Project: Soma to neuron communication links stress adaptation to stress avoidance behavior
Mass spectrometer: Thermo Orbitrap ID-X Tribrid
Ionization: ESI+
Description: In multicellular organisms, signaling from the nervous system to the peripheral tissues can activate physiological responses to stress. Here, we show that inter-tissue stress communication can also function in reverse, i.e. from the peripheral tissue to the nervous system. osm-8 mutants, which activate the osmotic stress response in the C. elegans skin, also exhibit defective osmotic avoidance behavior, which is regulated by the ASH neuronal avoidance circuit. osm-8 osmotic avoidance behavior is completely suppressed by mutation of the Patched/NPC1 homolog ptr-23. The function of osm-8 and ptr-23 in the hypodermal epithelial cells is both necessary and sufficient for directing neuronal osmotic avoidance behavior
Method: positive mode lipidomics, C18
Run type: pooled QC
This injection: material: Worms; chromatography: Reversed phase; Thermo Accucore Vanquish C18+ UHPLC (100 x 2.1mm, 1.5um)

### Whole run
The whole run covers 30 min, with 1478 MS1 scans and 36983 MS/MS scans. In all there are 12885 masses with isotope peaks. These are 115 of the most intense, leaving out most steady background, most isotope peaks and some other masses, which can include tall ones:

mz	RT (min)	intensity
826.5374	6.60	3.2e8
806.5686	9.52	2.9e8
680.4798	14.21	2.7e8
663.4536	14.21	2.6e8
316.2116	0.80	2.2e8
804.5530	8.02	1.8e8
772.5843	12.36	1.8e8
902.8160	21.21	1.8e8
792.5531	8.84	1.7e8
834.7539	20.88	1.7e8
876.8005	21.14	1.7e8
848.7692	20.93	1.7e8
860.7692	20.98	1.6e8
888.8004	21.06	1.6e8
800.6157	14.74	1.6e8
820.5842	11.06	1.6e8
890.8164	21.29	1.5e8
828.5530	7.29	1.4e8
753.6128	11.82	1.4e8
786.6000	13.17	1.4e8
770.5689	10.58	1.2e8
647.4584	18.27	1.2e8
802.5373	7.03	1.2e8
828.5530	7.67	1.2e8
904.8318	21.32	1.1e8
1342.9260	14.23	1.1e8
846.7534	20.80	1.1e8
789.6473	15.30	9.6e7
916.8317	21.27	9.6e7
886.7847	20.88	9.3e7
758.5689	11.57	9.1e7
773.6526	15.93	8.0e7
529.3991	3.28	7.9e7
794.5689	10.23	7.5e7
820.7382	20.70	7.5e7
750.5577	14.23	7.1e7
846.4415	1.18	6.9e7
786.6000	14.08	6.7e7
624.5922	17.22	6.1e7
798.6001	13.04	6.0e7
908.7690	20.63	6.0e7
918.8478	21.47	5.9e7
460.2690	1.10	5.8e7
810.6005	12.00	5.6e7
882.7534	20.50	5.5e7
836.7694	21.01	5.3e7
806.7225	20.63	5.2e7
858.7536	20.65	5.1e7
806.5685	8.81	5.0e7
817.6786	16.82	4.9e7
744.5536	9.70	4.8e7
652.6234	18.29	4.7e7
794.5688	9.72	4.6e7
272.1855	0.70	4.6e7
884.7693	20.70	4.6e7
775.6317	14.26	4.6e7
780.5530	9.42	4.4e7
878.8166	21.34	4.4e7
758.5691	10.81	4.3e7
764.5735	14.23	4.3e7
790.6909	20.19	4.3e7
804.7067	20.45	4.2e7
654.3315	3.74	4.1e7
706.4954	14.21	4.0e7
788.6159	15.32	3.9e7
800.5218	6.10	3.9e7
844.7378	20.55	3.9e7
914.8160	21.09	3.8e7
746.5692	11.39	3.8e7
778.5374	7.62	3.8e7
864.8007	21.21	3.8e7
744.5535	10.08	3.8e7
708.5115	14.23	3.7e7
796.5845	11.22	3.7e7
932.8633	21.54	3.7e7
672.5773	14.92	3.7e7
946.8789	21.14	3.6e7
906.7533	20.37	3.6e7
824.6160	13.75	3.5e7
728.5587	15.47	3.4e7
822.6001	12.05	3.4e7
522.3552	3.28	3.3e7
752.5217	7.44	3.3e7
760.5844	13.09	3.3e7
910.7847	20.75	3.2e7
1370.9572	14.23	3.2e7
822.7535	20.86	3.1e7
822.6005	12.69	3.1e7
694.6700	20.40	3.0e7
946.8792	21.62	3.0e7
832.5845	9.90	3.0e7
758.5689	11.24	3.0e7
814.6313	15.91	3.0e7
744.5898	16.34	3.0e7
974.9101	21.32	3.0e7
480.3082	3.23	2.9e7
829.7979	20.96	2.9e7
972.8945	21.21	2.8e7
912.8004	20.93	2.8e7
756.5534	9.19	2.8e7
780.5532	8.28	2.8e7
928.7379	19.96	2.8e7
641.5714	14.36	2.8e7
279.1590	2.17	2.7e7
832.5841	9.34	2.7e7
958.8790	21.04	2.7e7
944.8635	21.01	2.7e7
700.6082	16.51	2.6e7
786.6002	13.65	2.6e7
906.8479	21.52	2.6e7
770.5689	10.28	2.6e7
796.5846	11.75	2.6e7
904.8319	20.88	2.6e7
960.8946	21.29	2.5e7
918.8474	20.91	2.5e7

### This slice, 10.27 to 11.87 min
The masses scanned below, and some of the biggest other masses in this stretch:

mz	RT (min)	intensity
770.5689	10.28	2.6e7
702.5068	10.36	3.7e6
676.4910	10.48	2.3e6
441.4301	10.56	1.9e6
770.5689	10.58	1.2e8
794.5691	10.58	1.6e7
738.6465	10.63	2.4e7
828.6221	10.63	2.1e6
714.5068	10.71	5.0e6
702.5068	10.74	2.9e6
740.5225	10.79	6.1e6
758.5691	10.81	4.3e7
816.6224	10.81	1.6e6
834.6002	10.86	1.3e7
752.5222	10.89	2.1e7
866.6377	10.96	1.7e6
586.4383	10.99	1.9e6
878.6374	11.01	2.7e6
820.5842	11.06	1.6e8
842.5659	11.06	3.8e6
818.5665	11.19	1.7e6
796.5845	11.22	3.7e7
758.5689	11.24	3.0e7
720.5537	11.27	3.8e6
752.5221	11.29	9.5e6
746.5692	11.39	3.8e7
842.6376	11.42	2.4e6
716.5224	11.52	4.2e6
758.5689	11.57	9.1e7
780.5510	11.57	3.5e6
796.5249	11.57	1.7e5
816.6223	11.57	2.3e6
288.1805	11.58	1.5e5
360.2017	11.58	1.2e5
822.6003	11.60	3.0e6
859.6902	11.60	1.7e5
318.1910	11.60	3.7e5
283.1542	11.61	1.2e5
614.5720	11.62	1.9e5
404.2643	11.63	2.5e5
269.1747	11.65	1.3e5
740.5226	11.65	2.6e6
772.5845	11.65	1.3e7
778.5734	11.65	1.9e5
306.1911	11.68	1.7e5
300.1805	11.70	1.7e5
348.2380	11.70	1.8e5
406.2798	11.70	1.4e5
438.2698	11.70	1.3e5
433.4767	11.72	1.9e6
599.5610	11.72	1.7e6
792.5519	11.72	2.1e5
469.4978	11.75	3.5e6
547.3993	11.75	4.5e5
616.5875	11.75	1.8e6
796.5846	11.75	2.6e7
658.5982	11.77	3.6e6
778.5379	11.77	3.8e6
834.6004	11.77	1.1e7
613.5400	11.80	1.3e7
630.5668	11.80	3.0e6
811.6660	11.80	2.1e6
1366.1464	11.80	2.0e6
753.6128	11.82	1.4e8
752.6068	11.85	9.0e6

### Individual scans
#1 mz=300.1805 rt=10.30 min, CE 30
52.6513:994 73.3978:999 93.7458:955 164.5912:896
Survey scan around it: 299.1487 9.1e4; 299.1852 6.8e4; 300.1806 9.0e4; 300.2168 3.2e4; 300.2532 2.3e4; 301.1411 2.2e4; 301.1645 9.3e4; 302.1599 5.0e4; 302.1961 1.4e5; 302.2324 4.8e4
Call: Best ion formula, uncertain: C15H26NO5+. A better scan would help confirm this. Some main peaks are unassigned, so the spectrum may be mixed.

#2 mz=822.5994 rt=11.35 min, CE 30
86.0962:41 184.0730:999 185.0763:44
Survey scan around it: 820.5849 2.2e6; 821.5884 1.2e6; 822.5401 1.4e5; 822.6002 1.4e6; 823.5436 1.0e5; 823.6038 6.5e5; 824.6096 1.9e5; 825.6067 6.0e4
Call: The ion is C47H85NO8P+. Estimated probability 0.99. Class: Glycerophospholipids.
Peaks: 86.0962 = C5H12N+; 184.0730 = C5H15NO4P+

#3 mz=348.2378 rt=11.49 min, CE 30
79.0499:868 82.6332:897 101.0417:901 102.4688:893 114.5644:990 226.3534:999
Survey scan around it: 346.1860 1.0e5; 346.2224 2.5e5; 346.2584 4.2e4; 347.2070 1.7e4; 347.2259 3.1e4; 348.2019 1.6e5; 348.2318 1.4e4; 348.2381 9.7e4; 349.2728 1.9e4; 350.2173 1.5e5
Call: Best ion formula, uncertain: C17H34NO6+. This ion alone may not settle the call. Some main peaks are unassigned, so the spectrum may be mixed. The spectrum may be mixed.

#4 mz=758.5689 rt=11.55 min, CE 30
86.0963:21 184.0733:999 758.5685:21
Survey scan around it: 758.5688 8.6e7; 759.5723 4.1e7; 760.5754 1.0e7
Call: Lipid PC 34:2 (C42H80NO8P, [M+H]+); chains and positions are not fixed. Estimated probability 0.99.
Peaks: 184.0733 = C5H15NO4P+; 758.5685 = precursor

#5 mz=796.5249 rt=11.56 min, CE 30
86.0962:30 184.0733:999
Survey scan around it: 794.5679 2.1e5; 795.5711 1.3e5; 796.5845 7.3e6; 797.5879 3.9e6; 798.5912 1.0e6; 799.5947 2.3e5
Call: Elutes with scan 4, and the two masses fit one molecule, C42H80NO8P, as [M+H]+ there and [M+K]+ here. Lipid PC 34:2 (C42H80NO8P, [M+K]+); chains and positions are not fixed. This ion alone may not settle the call. Estimated probability 0.92.

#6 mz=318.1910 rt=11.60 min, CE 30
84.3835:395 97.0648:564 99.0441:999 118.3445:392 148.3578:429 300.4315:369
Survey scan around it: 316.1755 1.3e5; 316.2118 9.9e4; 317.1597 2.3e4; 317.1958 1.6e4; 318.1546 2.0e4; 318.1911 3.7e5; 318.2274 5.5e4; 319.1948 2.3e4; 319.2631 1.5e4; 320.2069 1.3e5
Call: The ion is C15H28NO6+. Some main peaks are unassigned, so the spectrum may be mixed.

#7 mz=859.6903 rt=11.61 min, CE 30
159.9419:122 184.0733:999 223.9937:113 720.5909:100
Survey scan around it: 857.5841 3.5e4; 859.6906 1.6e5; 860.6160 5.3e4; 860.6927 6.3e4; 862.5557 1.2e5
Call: Ion C48H96N2O8P+, likely [M+NH4]+ of C48H92NO8P; structure open. Estimated probability 0.72. Class: Glycerophospholipids.
Peaks: 184.0733 = C5H15NO4P+

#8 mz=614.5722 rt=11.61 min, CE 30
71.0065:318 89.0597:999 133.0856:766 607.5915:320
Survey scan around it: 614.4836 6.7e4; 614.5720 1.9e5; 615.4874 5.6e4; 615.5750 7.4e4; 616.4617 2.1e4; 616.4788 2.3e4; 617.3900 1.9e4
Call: Best ion formula, uncertain: C37H76NO5+. A better scan would help confirm this. Estimated probability 0.77.

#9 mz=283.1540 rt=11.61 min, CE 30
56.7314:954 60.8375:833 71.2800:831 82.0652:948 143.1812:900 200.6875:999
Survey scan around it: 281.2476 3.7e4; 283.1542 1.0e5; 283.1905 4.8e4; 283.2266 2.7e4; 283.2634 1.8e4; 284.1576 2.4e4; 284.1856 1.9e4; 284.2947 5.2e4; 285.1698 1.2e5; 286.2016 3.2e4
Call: Best ion formula, uncertain: C15H23O5+. This ion alone may not settle the call. Some main peaks are unassigned, so the spectrum may be mixed.

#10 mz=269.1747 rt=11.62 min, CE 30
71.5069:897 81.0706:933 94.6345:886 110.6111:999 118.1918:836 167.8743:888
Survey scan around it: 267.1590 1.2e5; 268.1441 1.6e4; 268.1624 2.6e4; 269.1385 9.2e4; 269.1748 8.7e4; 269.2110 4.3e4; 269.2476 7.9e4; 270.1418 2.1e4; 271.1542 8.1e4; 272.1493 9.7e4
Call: Best ion formula, uncertain: C15H25O4+. This ion alone may not settle the call. Some main peaks are unassigned, so the spectrum may be mixed. The spectrum may be mixed.

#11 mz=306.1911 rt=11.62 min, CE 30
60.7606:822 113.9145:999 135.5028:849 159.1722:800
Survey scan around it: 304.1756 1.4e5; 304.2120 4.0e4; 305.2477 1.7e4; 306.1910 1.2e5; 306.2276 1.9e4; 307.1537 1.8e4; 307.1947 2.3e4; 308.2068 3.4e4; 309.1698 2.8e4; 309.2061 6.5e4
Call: Best ion formula, uncertain: C14H28NO6+. A better scan would help confirm this. Some main peaks are unassigned, so the spectrum may be mixed.

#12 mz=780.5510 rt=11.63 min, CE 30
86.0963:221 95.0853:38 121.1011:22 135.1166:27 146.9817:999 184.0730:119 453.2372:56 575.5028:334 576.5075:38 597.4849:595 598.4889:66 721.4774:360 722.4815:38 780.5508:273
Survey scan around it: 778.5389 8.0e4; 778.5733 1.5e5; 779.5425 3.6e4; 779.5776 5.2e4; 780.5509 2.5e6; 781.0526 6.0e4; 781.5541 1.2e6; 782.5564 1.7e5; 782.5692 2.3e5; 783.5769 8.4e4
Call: The ion is C42H80NNaO8P+. Estimated probability 0.99. Class: Glycerophospholipids.
Peaks: 86.0963 = C5H12N+; 146.9817 = C2H5NaO4P+; 453.2372 = C22H39NaO6P+; 575.5028 = C37H67O4+; 721.4774 = C39H71NaO8P+ (C3H9N lost); 780.5508 = precursor

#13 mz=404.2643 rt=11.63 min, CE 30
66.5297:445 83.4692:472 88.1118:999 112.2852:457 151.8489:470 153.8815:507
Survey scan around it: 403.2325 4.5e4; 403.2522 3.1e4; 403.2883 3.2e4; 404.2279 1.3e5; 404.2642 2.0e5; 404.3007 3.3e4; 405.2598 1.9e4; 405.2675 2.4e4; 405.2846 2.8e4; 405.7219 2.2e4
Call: Best ion formula, uncertain: C20H38NO7+. This ion alone may not settle the call. Some main peaks are unassigned, so the spectrum may be mixed.

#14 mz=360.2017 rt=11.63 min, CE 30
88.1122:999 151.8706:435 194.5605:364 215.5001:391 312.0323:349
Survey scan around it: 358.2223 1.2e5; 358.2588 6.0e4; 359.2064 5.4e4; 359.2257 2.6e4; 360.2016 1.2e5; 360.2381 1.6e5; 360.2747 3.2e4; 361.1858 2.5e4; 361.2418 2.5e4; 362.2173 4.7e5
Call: Best ion formula, uncertain: C17H30NO7+. This ion alone may not settle the call. Some main peaks are unassigned, so the spectrum may be mixed. The spectrum may be mixed.

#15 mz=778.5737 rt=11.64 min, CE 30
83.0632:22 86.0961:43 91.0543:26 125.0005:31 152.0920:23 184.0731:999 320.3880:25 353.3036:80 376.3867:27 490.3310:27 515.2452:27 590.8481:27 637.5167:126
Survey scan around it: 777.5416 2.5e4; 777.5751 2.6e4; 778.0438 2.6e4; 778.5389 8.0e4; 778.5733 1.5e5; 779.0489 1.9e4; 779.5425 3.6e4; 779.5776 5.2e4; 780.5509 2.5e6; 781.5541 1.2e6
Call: The ion is C45H81NO7P+. Estimated probability 0.96. Class: Glycerophospholipids.
Peaks: 86.0961 = C5H12N+; 184.0731 = C5H15NO4P+; 353.3036 = C22H41O3+

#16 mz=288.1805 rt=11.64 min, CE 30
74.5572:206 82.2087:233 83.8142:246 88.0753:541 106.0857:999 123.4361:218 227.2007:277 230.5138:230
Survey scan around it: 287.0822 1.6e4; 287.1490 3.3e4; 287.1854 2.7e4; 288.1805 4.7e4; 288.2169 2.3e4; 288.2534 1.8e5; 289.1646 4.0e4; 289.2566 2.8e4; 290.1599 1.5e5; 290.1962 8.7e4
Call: The ion is C14H26NO5+. A better scan would help confirm this. Estimated probability 0.95. The spectrum may be mixed.
Peaks: 88.0753 = C4H10NO+; 106.0857 = C4H12NO2+

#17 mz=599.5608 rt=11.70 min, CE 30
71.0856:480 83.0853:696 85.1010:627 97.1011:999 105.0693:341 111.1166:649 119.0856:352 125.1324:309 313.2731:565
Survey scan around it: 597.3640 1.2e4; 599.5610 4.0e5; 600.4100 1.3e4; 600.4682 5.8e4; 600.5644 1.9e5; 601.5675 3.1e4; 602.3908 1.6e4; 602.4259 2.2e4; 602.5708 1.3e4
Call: Ion C37H75O5+, likely [M+H]+ of C37H74O5; structure open. Estimated probability 0.78.
Peaks: 71.0856 = C5H11+; 83.0853 = C6H11+; 85.1010 = C6H13+; 97.1011 = C7H13+; 105.0693 = C8H9+; 111.1166 = C8H15+; 119.0856 = C9H11+; 125.1324 = C9H17+; 313.2731 = C19H37O3+

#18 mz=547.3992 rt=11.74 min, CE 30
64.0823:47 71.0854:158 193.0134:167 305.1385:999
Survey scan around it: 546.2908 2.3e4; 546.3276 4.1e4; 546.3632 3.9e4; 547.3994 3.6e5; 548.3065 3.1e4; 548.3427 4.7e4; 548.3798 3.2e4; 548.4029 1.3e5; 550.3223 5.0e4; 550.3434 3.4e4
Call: Ion C33H55O6+, likely [M+H]+ of C33H54O6; structure open. Estimated probability 1.00.
Possible structures for C33H54O6 [M+H]+ (probability): trioctyl benzene-1,2,4-tricarboxylate, CCCCCCCCOC(=O)c1ccc(C(=O)OCCCCCCCC)c(C(=O)OCCCCCCCC)c1: 0.19; Tris(2-ethylhexyl)trimellitate, CCCCC(CC)COC(=O)c1ccc(C(=O)OCC(CC)CCCC)c(C(=O)OCC(CC)CCCC)c1: 0.15; tris(6-methylheptyl) benzene-1,2,4-tricarboxylate, CC(C)CCCCCOC(=O)c1ccc(C(=O)OCCCCCC(C)C)c(C(=O)OCCCCCC(C)C)c1: 0.06; none of these: 0.60
Peaks: 71.0854 = C5H11+; 193.0134 = C9H5O5+; 305.1385 = C17H21O5+

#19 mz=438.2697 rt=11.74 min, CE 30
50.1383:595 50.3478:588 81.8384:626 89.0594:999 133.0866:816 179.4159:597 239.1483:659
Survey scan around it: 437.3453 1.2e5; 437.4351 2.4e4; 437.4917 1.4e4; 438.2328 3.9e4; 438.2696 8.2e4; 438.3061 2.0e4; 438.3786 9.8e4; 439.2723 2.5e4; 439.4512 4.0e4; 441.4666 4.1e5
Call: Best ion formula, uncertain: C20H40NO9+. The call may need more than this one scan. Estimated probability 0.79. The spectrum may be mixed.
Peaks: 89.0594 = C4H9O2+; 133.0866 = C6H13O3+; 239.1483 = C10H23O6+

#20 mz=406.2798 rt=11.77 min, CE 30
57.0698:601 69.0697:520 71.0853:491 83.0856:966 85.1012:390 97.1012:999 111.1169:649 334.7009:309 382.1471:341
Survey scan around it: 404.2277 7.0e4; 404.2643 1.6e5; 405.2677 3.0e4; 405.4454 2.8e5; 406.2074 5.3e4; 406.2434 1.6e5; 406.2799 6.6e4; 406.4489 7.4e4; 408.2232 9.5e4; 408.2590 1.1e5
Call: The ion is C20H40NO7+. Estimated probability 0.98.
Peaks: 57.0698 = C4H9+; 69.0697 = C5H9+; 71.0853 = C5H11+; 83.0856 = C6H11+; 85.1012 = C6H13+; 97.1012 = C7H13+; 111.1169 = C8H15+

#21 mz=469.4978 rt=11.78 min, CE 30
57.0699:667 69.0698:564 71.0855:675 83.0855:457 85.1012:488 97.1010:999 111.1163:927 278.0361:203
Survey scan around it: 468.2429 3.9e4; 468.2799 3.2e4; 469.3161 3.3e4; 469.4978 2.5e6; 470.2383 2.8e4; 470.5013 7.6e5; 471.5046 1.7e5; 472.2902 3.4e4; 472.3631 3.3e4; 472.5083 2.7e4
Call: Ion C31H65O2+, likely [M+H]+ of C31H64O2; structure open. Estimated probability 0.85. Class: Fatty Acyls.
Possible structures for C31H64O2 [M+H]+ (probability): hentriacontane-1,16-diol, CCCCCCCCCCCCCCCC(O)CCCCCCCCCCCCCCCO: 0.08; OCCCCCCCCCCCCCCCCCCCCCCCCCCCCCCCO (in silico): 0.07; none of these: 0.85
Peaks: 57.0699 = C4H9+; 69.0698 = C5H9+; 71.0855 = C5H11+; 83.0855 = C6H11+; 85.1012 = C6H13+; 97.1010 = C7H13+; 111.1163 = C8H15+

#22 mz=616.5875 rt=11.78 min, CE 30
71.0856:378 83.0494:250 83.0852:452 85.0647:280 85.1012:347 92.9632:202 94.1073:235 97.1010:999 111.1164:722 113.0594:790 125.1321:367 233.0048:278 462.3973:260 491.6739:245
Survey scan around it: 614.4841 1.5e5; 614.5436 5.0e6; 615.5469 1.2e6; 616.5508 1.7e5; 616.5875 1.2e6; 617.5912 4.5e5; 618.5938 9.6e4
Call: Appears at about the same time as scan 17, and together they fit one molecule, C37H74O5, as [M+H]+ there and [M+NH4]+ here. That would make the ion C37H78NO5+.
Peaks: 71.0856 = C5H11+; 83.0494 = C5H7O+; 83.0852 = C6H11+; 85.0647 = C5H9O+; 85.1012 = C6H13+; 97.1010 = C7H13+; 111.1164 = C8H15+; 113.0594 = C6H9O2+; 125.1321 = C9H17+

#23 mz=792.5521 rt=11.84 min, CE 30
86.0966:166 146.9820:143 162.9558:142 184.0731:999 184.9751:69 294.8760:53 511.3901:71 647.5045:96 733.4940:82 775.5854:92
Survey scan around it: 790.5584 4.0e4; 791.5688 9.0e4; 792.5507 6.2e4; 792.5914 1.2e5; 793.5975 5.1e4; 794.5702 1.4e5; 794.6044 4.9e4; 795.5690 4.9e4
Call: The ion is C43H80NNaO8P+. Estimated probability 0.97. Class: Glycerophospholipids. This ion alone may not settle the call.
Peaks: 86.0966 = C5H12N+; 146.9820 = C2H5NaO4P+; 511.3901 = C30H56O4P+

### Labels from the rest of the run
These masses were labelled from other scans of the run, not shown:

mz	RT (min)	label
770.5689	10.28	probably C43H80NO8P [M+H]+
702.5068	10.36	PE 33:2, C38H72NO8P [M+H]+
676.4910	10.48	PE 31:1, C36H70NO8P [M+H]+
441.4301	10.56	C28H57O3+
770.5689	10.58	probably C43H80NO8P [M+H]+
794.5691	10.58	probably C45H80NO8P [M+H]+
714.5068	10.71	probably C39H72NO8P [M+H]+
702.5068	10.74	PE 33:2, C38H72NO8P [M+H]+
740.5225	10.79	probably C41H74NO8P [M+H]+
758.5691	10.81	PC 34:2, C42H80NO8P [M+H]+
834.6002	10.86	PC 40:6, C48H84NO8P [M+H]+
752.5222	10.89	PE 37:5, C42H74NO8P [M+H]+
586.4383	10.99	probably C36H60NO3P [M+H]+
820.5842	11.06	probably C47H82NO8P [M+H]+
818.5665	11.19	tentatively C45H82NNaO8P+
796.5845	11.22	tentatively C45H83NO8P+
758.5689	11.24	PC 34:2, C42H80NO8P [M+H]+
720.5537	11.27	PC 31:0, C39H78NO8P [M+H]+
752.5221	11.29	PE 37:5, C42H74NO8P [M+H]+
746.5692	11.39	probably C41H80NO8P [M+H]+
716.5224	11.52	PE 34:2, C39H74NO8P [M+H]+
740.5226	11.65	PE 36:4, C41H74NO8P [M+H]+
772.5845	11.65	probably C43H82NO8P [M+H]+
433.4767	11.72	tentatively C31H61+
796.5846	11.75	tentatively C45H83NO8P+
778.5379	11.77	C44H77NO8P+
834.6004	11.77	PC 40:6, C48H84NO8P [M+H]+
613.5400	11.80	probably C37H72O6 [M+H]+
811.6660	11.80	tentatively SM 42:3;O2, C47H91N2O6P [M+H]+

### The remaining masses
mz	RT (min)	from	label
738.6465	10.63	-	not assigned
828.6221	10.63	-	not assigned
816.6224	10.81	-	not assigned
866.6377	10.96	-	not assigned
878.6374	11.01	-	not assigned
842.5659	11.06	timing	probably [M+Na]+ of the molecule that gives 820.5842 (C47H82NO8P)
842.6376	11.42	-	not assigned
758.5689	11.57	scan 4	PC 34:2, C42H80NO8P [M+H]+
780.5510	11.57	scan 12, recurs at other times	C42H80NNaO8P+ (perhaps background, or a peak's tail)
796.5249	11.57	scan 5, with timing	probably [M+K]+ of the molecule that gives 758.5689 (PC 34:2)
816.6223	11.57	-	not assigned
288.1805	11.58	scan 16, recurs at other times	probably C14H26NO5+ (the spectrum may be mixed) (perhaps background, or a peak's tail)
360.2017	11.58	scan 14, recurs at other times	tentatively C17H30NO7+ (the spectrum may be mixed) (perhaps background, or a peak's tail)
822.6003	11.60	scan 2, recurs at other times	C47H85NO8P+ (perhaps background, or a peak's tail)
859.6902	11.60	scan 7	probably C48H92NO8P [M+NH4]+
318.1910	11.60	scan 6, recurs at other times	probably C15H28NO6+ (the spectrum may be mixed) (perhaps background, or a peak's tail)
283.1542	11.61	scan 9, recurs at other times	tentatively C15H23O5+ (the spectrum may be mixed) (perhaps background, or a peak's tail)
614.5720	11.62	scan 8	tentatively C37H76NO5+
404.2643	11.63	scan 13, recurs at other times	tentatively C20H38NO7+ (the spectrum may be mixed) (perhaps background, or a peak's tail)
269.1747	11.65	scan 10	tentatively C15H25O4+ (the spectrum may be mixed)
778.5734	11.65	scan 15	C45H81NO7P+
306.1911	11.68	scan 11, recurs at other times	tentatively C14H28NO6+ (the spectrum may be mixed) (perhaps background, or a peak's tail)
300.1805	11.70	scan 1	tentatively C15H26NO5+ (the spectrum may be mixed)
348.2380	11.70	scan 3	tentatively C17H34NO6+ (the spectrum may be mixed)
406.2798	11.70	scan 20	C20H40NO7+
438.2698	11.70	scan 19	tentatively C20H40NO9+ (the spectrum may be mixed)
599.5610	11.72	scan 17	probably C37H74O5 [M+H]+
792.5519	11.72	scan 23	probably C43H80NNaO8P+
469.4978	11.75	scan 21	probably C31H64O2 [M+H]+
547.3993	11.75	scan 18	probably C33H54O6 [M+H]+
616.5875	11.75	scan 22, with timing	probably [M+NH4]+ of the molecule that gives 599.5610 (C37H74O5)
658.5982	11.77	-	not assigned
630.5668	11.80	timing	probably [M+NH4]+ of the molecule that gives 613.5400 (C37H72O6)
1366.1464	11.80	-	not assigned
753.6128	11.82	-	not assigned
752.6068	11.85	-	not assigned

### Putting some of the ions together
- At 11.06 min, 2 masses probably come from one molecule, C47H82NO8P: 820.5842 [M+H]+ and 842.5659 [M+Na]+.
- At 11.57 min, 2 masses probably come from one molecule, PC 34:2 (C42H80NO8P): 758.5689 [M+H]+ and 796.5249 [M+K]+.
- At 11.72 min, 2 masses probably come from one molecule, C37H74O5: 599.5610 [M+H]+ and 616.5875 [M+NH4]+.
- At 11.80 min, 2 masses probably come from one molecule, C37H72O6: 613.5400 [M+H]+ and 630.5668 [M+NH4]+.